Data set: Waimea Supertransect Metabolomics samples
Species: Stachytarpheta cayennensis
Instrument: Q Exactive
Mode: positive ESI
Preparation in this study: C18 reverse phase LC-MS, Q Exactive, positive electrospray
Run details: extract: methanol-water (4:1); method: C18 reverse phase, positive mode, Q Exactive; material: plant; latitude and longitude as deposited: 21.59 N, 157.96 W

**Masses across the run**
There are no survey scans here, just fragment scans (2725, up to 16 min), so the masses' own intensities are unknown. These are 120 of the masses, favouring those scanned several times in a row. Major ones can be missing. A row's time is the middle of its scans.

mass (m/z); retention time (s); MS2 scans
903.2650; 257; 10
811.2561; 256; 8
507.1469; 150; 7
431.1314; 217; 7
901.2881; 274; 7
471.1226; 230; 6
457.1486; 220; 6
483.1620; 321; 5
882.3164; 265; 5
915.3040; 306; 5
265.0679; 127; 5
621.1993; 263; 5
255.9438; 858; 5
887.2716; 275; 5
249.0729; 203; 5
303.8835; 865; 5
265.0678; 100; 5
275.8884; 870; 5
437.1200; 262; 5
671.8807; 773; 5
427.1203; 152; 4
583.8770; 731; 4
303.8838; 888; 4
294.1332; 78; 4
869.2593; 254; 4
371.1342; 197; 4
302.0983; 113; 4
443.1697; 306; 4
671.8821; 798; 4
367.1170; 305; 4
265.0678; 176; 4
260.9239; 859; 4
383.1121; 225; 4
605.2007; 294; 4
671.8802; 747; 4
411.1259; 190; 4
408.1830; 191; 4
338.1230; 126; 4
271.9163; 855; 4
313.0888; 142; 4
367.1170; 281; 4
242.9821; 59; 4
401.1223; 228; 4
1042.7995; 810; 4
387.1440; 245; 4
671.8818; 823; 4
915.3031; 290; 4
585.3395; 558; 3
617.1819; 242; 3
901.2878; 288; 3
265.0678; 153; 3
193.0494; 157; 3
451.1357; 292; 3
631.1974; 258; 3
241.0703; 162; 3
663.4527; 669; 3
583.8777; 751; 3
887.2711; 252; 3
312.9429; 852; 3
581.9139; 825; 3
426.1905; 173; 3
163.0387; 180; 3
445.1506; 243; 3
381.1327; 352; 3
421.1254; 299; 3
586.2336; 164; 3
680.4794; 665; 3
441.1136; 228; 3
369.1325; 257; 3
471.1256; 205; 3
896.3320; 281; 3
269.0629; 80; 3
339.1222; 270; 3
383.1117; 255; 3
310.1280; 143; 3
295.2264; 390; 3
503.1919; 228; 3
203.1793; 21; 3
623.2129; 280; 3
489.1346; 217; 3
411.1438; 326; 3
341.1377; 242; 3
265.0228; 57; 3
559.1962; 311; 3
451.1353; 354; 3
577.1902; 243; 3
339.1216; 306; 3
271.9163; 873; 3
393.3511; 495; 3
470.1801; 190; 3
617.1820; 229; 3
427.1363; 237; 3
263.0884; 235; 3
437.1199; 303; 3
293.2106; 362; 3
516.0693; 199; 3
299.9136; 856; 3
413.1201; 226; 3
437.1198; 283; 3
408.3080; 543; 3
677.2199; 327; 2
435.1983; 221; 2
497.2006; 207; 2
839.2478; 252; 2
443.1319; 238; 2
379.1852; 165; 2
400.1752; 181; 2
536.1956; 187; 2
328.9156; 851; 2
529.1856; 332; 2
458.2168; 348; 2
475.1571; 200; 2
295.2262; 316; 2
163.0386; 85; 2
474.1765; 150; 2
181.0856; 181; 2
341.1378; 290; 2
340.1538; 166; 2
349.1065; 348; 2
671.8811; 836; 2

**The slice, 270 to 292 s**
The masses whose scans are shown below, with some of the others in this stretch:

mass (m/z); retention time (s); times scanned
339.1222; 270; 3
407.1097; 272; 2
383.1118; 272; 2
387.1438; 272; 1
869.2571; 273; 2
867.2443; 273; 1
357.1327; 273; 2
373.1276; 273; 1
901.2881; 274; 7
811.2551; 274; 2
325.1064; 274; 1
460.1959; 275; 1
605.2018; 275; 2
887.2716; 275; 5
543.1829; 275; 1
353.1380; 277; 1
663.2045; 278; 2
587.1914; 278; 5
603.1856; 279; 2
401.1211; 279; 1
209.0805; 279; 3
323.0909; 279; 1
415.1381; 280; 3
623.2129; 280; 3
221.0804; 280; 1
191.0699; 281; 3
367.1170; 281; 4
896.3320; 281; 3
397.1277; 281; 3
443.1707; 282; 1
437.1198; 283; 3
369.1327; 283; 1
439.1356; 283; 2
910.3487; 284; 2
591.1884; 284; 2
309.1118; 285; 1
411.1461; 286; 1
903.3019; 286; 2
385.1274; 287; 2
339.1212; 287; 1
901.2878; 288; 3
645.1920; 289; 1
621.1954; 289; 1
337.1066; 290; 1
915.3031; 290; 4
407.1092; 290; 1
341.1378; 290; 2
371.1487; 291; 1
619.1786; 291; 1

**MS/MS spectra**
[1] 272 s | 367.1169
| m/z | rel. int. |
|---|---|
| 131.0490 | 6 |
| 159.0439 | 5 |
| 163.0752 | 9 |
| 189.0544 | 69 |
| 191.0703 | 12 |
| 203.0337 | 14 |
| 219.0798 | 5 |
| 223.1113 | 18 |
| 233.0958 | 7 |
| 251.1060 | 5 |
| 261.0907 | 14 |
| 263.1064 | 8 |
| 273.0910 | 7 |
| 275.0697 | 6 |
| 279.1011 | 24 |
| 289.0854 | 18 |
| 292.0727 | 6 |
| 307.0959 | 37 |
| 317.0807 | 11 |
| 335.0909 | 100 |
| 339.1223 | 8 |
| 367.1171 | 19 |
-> The ion is C21H19O6+. (p = 0.99).
Peaks:
  367.1171 precursor
  339.1223 C20H19O5+ (CO lost)
  335.0909 C20H15O5+ (CH4O lost)
  317.0807 C20H13O4+
  307.0959 C19H15O4+ (C2H4O2 lost)
  289.0854 C19H13O3+ (C2H6O3 lost)
  279.1011 C18H15O3+ (C3H4O3 lost)
  275.0697 C18H11O3+ (C3H8O3 lost)
  273.0910 C19H13O2+ (C2H6O4 lost)
  263.1064 C18H15O2+ (C3H4O4 lost)
  261.0907 C18H13O2+ (C3H6O4 lost)
  251.1060 C17H15O2+ (C4H4O4 lost)
  233.0958 C17H13O+ (C4H6O5 lost)
  223.1113 C16H15O+ (C5H4O5 lost)
  219.0798 C16H11O+ (C5H8O5 lost)
  203.0337 C11H7O4+ (C10H12O2 lost)
  191.0703 C11H11O3+ (C10H8O3 lost)
  189.0544 C11H9O3+ (C10H10O3 lost)
  163.0752 C10H11O2+
  159.0439 C10H7O2+
  131.0490 C9H7O+

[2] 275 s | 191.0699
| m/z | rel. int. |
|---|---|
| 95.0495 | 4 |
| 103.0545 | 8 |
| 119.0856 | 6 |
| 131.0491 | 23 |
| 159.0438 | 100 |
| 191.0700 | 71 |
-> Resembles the [M+H-H2O]+ spectrum of Sinapyl alcohol (COc1cc(C=CCO)cc(OC)c1O, m/z 193.0859); the precursor differs by -H2. Ion formula C11H11O3+. Treat the relationship as a lead only.
Peaks:
  191.0700 precursor
  159.0438 C10H7O2+ (CH4O lost)
  131.0491 C9H7O+ (C2H4O2 lost)
  119.0856 C9H11+ (C2O3 lost)
  103.0545 C8H7+ (C3H4O3 lost)
  95.0495 C6H7O+ (C5H4O2 lost)

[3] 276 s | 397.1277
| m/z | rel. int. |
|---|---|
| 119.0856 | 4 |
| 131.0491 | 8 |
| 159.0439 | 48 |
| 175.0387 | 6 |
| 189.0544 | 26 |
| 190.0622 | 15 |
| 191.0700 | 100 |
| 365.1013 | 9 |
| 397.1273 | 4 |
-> The ion is C22H21O7+. (p = 0.99).
Peaks:
  397.1273 precursor
  365.1013 C21H17O6+ (CH4O lost)
  191.0700 C11H11O3+
  190.0622 C11H10O3+•
  189.0544 C11H9O3+
  175.0387 C10H7O3+
  159.0439 C10H7O2+
  131.0491 C9H7O+

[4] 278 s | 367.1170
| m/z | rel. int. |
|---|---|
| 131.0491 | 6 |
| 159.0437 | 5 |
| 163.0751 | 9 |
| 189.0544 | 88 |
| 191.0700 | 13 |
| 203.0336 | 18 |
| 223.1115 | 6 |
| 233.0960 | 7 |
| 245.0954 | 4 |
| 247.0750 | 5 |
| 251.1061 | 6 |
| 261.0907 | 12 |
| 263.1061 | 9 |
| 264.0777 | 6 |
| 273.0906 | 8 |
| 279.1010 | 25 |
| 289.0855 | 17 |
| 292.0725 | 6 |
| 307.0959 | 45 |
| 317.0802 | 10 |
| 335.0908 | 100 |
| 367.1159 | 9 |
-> The ion is C21H19O6+. (p = 0.99).
Peaks:
  367.1159 precursor
  335.0908 C20H15O5+ (CH4O lost)
  307.0959 C19H15O4+ (C2H4O2 lost)
  289.0855 C19H13O3+ (C2H6O3 lost)
  279.1010 C18H15O3+ (C3H4O3 lost)
  273.0906 C19H13O2+ (C2H6O4 lost)
  263.1061 C18H15O2+ (C3H4O4 lost)
  261.0907 C18H13O2+ (C3H6O4 lost)
  251.1061 C17H15O2+ (C4H4O4 lost)
  247.0750 C17H11O2+ (C4H8O4 lost)
  245.0954 C18H13O+ (C3H6O5 lost)
  233.0960 C17H13O+ (C4H6O5 lost)
  223.1115 C16H15O+ (C5H4O5 lost)
  203.0336 C11H7O4+ (C10H12O2 lost)
  191.0700 C11H11O3+ (C10H8O3 lost)
  189.0544 C11H9O3+ (C10H10O3 lost)
  163.0751 C10H11O2+
  159.0437 C10H7O2+
  131.0491 C9H7O+

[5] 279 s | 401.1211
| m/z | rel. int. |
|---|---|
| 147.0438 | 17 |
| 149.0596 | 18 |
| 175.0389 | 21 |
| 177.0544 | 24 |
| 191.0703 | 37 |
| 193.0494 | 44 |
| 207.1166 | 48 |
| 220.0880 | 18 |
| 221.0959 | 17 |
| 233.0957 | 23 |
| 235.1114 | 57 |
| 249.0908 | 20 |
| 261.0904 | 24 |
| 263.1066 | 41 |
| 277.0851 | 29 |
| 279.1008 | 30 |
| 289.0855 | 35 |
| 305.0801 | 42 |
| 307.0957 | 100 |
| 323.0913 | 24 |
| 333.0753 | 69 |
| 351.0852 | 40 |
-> Ion formula probably C21H21O8+. Another ion of the same compound would help confirm this. (p = 0.60).
Peaks:
  333.0753 C20H13O5+
  323.0913 C19H15O5+ (C2H6O3 lost)
  289.0855 C19H13O3+
  263.1066 C18H15O2+ (C3H6O6 lost)
  261.0904 C18H13O2+ (C3H8O6 lost)
  249.0908 C17H13O2+ (C4H8O6 lost)
  235.1114 C17H15O+ (C4H6O7 lost)
  233.0957 C17H13O+ (C4H8O7 lost)
  221.0959 C16H13O+ (C5H8O7 lost)
  220.0880 C16H12O+•
  207.1166 C16H15+ (C5H6O8 lost)
  193.0494 C10H9O4+
  191.0703 C11H11O3+
  177.0544 C10H9O3+
  175.0389 C10H7O3+
  149.0596 C9H9O2+
  147.0438 C9H7O2+

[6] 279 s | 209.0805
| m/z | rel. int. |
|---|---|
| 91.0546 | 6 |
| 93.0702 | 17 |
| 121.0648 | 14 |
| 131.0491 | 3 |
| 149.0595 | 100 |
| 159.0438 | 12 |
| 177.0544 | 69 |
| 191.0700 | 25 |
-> The ion is C11H13O4+. (p = 1.00).
Peaks:
  191.0700 C11H11O3+ (H2O lost)
  177.0544 C10H9O3+ (CH4O lost)
  159.0438 C10H7O2+
  149.0595 C9H9O2+ (C2H4O2 lost)
  121.0648 C8H9O+ (C3H4O3 lost)
  93.0702 C7H9+ (C4H4O4 lost)
  91.0546 C7H7+ (C4H6O4 lost)

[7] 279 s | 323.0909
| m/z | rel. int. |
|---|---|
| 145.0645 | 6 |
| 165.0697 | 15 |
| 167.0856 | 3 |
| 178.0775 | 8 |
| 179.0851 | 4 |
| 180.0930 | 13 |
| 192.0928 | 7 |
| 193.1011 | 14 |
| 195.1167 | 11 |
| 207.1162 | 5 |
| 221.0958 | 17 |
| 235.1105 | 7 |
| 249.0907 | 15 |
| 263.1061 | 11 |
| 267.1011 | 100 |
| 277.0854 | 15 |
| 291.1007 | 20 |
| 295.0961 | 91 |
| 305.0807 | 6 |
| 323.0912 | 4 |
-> The ion is C19H15O5+. (p = 0.99).
Peaks:
  323.0912 precursor
  305.0807 C19H13O4+ (H2O lost)
  295.0961 C18H15O4+ (CO lost)
  277.0854 C18H13O3+ (CH2O2 lost)
  267.1011 C17H15O3+ (C2O2 lost)
  249.0907 C17H13O2+ (C2H2O3 lost)
  221.0958 C16H13O+ (C3H2O4 lost)
  207.1162 C16H15+ (C3O5 lost)
  193.1011 C15H13+ (C4H2O5 lost)
  180.0930 C14H12+•
  165.0697 C13H9+ (C6H6O5 lost)
  145.0645 C10H9O+ (C9H6O4 lost)

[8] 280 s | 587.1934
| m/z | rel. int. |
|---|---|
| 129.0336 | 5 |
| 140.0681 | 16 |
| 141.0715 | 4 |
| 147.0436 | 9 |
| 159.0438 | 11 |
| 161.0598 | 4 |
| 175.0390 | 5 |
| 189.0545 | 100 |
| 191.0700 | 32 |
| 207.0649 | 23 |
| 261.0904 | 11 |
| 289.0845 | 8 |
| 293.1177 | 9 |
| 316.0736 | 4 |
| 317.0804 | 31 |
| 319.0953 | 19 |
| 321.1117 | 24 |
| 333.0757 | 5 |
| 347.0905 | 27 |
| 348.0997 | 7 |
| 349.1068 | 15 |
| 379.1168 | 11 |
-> No annotation.

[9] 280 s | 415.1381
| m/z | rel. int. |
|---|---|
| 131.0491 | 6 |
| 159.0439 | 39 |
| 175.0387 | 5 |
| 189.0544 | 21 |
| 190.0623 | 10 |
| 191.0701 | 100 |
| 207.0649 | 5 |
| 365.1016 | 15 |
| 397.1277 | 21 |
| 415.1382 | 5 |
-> The ion is C22H23O8+. (p = 1.00).
Peaks:
  415.1382 precursor
  397.1277 C22H21O7+ (H2O lost)
  365.1016 C21H17O6+
  207.0649 C11H11O4+
  191.0701 C11H11O3+
  190.0623 C11H10O3+•
  189.0544 C11H9O3+
  175.0387 C10H7O3+
  159.0439 C10H7O2+
  131.0491 C9H7O+

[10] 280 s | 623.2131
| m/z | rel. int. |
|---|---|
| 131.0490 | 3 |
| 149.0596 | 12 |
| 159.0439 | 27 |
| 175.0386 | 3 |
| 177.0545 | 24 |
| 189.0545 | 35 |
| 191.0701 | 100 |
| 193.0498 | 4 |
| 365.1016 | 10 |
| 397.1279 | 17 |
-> Ion formula probably C33H35O12+. Another ion of the same compound would help confirm this. (p = 0.59).
Peaks:
  397.1279 C22H21O7+
  365.1016 C21H17O6+
  193.0498 C10H9O4+
  191.0701 C11H11O3+
  189.0545 C11H9O3+
  177.0545 C10H9O3+
  159.0439 C10H7O2+
  149.0596 C9H9O2+

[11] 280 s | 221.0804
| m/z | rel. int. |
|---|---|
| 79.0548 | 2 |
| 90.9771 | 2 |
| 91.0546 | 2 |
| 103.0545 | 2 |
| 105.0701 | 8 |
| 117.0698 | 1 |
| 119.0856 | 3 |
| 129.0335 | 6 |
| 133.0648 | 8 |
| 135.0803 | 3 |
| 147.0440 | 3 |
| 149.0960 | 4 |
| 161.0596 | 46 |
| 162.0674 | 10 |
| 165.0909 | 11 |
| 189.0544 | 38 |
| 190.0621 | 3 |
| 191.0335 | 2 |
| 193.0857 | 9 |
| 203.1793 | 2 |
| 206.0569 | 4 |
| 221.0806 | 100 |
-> The ion is C12H13O4+. (p = 1.00).
Peaks:
  221.0806 precursor
  193.0857 C11H13O3+ (CO lost)
  191.0335 C10H7O4+ (C2H6 lost)
  189.0544 C11H9O3+ (CH4O lost)
  165.0909 C10H13O2+ (C2O2 lost)
  162.0674 C10H10O2+•
  161.0596 C10H9O2+ (C2H4O2 lost)
  149.0960 C10H13O+ (C2O3 lost)
  147.0440 C9H7O2+ (C3H6O2 lost)
  135.0803 C9H11O+ (C3H2O3 lost)
  133.0648 C9H9O+ (C3H4O3 lost)
  129.0335 C9H5O+ (C3H8O3 lost)
  119.0856 C9H11+ (C3H2O4 lost)
  105.0701 C8H9+ (C4H4O4 lost)
  91.0546 C7H7+ (C5H6O4 lost)
  79.0548 C6H7+ (C6H6O4 lost)

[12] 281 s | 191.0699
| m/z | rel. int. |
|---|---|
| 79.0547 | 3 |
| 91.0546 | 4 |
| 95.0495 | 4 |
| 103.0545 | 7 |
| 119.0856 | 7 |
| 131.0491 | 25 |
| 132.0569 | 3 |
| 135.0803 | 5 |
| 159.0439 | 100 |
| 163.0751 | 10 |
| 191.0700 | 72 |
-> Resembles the [M+H-H2O]+ spectrum of Sinapyl alcohol (COc1cc(C=CCO)cc(OC)c1O, m/z 193.0859); the precursor differs by -H2. Ion formula C11H11O3+. The scaffold is a hypothesis.
Peaks:
  191.0700 precursor
  163.0751 C10H11O2+ (CO lost)
  159.0439 C10H7O2+ (CH4O lost)
  135.0803 C9H11O+ (C2O2 lost)
  131.0491 C9H7O+ (C2H4O2 lost)
  119.0856 C9H11+ (C2O3 lost)
  103.0545 C8H7+ (C3H4O3 lost)
  95.0495 C6H7O+ (C5H4O2 lost)
  91.0546 C7H7+ (C4H4O3 lost)
  79.0547 C6H7+ (C5H4O3 lost)

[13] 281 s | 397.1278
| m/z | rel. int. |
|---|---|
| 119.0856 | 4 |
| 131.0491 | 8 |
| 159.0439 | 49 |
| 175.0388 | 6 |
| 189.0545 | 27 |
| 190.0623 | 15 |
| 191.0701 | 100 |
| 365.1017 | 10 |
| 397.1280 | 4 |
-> The ion is C22H21O7+. (p = 0.99).
Peaks:
  397.1280 precursor
  365.1017 C21H17O6+ (CH4O lost)
  191.0701 C11H11O3+
  190.0623 C11H10O3+•
  189.0545 C11H9O3+
  175.0388 C10H7O3+
  159.0439 C10H7O2+
  131.0491 C9H7O+

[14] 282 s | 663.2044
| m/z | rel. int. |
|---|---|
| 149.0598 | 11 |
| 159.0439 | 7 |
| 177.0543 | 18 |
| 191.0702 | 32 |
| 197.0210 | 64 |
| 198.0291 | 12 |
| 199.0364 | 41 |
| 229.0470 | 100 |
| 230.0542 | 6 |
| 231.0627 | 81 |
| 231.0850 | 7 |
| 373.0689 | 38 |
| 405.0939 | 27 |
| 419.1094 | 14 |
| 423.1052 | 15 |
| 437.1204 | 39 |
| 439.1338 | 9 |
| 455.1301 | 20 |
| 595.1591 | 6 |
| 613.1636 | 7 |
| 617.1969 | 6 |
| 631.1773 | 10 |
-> Ion C33H36NaO13+, likely [M+Na]+ of C33H36O13; structure open. (p = 0.72).
Peaks:
  437.1204 C22H22NaO8+
  423.1052 C21H20NaO8+
  419.1094 C22H20NaO7+
  405.0939 C21H18NaO7+
  373.0689 C20H14NaO6+
  231.0850 C8H16NaO6+
  231.0627 C11H12NaO4+
  229.0470 C11H10NaO4+
  199.0364 C10H8NaO3+
  198.0291 C10H7NaO3+•
  197.0210 C10H6NaO3+
  191.0702 C11H11O3+
  177.0543 C10H9O3+
  159.0439 C10H7O2+
  149.0598 C9H9O2+

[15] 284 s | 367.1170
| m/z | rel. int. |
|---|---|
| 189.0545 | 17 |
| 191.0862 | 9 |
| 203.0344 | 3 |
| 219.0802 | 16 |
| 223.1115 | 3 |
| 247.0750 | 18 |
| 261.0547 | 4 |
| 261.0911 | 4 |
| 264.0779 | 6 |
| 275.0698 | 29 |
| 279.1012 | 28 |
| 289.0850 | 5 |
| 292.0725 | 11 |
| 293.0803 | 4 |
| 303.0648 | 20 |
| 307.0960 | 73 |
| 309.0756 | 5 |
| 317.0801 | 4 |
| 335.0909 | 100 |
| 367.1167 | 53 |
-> The ion is C21H19O6+. (p = 1.00).
Peaks:
  367.1167 precursor
  335.0909 C20H15O5+ (CH4O lost)
  309.0756 C18H13O5+ (C3H6O lost)
  307.0960 C19H15O4+ (C2H4O2 lost)
  303.0648 C19H11O4+
  292.0725 C18H12O4+•
  279.1012 C18H15O3+ (C3H4O3 lost)
  275.0698 C18H11O3+ (C3H8O3 lost)
  261.0911 C18H13O2+ (C3H6O4 lost)
  261.0547 C17H9O3+ (C4H10O3 lost)
  247.0750 C17H11O2+ (C4H8O4 lost)
  219.0802 C16H11O+ (C5H8O5 lost)
  191.0862 C15H11+ (C6H8O6 lost)
  189.0545 C11H9O3+ (C10H10O3 lost)

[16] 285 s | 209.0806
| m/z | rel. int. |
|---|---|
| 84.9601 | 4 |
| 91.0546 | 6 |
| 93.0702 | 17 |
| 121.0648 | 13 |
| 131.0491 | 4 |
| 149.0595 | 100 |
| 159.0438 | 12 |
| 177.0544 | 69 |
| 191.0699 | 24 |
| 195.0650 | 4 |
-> The ion is C11H13O4+. (p = 1.00).
Peaks:
  191.0699 C11H11O3+ (H2O lost)
  177.0544 C10H9O3+ (CH4O lost)
  159.0438 C10H7O2+
  149.0595 C9H9O2+ (C2H4O2 lost)
  121.0648 C8H9O+ (C3H4O3 lost)
  93.0702 C7H9+ (C4H4O4 lost)
  91.0546 C7H7+ (C4H6O4 lost)

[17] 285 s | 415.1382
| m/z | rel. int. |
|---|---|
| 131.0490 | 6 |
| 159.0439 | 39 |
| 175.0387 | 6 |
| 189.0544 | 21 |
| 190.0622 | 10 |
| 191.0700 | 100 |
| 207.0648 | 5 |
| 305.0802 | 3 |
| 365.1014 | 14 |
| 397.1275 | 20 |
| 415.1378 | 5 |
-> The ion is C22H23O8+. (p = 1.00).
Peaks:
  415.1378 precursor
  397.1275 C22H21O7+ (H2O lost)
  365.1014 C21H17O6+
  207.0648 C11H11O4+
  191.0700 C11H11O3+
  190.0622 C11H10O3+•
  189.0544 C11H9O3+
  175.0387 C10H7O3+
  159.0439 C10H7O2+
  131.0490 C9H7O+

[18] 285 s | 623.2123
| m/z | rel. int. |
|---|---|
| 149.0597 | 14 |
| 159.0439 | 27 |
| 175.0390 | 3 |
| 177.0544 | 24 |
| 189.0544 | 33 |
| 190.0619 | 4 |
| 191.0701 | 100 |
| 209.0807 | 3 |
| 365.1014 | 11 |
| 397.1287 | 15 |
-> Ion formula probably C33H35O12+. Another ion of the same compound would help confirm this. (p = 0.72).
Peaks:
  397.1287 C22H21O7+
  365.1014 C21H17O6+
  191.0701 C11H11O3+
  189.0544 C11H9O3+
  177.0544 C10H9O3+
  159.0439 C10H7O2+
  149.0597 C9H9O2+

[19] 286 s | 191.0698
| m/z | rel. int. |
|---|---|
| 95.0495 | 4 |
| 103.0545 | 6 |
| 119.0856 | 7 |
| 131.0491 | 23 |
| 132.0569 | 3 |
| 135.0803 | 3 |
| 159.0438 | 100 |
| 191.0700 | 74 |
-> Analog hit: Sinapyl alcohol | COc1cc(C=CCO)cc(OC)c1O | [M+H-H2O]+ | delta -2.0157 | -H2. That gives C11H11O3+. Treat the relationship as a lead only.
Peaks:
  191.0700 precursor
  159.0438 C10H7O2+ (CH4O lost)
  135.0803 C9H11O+ (C2O2 lost)
  131.0491 C9H7O+ (C2H4O2 lost)
  119.0856 C9H11+ (C2O3 lost)
  103.0545 C8H7+ (C3H4O3 lost)
  95.0495 C6H7O+ (C5H4O2 lost)

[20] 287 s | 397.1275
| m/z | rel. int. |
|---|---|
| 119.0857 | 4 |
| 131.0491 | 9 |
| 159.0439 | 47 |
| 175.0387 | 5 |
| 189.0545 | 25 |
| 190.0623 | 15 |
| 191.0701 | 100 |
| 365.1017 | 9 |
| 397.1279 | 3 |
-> The ion is C22H21O7+. (p = 0.99).
Peaks:
  397.1279 precursor
  365.1017 C21H17O6+ (CH4O lost)
  191.0701 C11H11O3+
  190.0623 C11H10O3+•
  189.0545 C11H9O3+
  175.0387 C10H7O3+
  159.0439 C10H7O2+
  131.0491 C9H7O+

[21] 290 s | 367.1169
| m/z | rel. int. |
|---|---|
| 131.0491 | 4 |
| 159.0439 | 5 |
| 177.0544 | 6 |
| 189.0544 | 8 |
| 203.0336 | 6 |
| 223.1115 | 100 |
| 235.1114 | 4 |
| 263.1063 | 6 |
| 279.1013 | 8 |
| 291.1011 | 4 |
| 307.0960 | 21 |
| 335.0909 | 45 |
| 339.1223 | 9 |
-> The ion is C21H19O6+. (p = 0.99).
Peaks:
  339.1223 C20H19O5+ (CO lost)
  335.0909 C20H15O5+ (CH4O lost)
  307.0960 C19H15O4+ (C2H4O2 lost)
  279.1013 C18H15O3+ (C3H4O3 lost)
  263.1063 C18H15O2+ (C3H4O4 lost)
  223.1115 C16H15O+ (C5H4O5 lost)
  203.0336 C11H7O4+ (C10H12O2 lost)
  189.0544 C11H9O3+ (C10H10O3 lost)
  177.0544 C10H9O3+ (C11H10O3 lost)
  159.0439 C10H7O2+

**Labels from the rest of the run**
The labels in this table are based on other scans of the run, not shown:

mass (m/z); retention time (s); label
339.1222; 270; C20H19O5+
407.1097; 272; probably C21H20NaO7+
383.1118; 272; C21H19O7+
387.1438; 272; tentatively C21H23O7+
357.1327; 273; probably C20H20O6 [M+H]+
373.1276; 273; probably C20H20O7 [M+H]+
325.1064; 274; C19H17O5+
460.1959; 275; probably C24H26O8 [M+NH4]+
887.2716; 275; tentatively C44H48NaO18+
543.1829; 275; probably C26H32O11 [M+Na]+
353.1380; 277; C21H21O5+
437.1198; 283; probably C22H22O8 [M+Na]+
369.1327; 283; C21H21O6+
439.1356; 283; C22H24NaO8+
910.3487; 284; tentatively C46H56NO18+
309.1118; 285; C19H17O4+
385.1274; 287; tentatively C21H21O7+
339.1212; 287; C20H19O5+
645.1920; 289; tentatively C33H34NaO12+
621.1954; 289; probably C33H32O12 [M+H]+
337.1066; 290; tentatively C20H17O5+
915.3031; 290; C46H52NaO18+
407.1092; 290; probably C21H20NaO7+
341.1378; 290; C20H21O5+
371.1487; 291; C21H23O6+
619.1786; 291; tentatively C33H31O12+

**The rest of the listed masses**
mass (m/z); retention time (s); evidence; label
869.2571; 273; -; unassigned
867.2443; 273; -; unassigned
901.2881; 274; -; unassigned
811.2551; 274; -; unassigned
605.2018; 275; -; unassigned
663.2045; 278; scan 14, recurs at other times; probably C33H36O13 [M+Na]+ (perhaps background, or a peak's tail)
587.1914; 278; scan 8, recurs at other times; unassigned (perhaps background, or a peak's tail)
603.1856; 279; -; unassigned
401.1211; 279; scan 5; tentatively C21H21O8+
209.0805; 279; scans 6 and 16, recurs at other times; C11H13O4+ (perhaps background, or a peak's tail)
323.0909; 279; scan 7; C19H15O5+
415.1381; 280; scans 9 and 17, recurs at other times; C22H23O8+ (perhaps background, or a peak's tail)
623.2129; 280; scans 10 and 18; tentatively C33H35O12+
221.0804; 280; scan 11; C12H13O4+
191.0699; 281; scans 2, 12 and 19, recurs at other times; C11H11O3+ (perhaps background, or a peak's tail)
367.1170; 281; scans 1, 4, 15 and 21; C21H19O6+
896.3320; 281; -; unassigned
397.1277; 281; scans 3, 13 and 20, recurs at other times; C22H21O7+ (perhaps background, or a peak's tail)
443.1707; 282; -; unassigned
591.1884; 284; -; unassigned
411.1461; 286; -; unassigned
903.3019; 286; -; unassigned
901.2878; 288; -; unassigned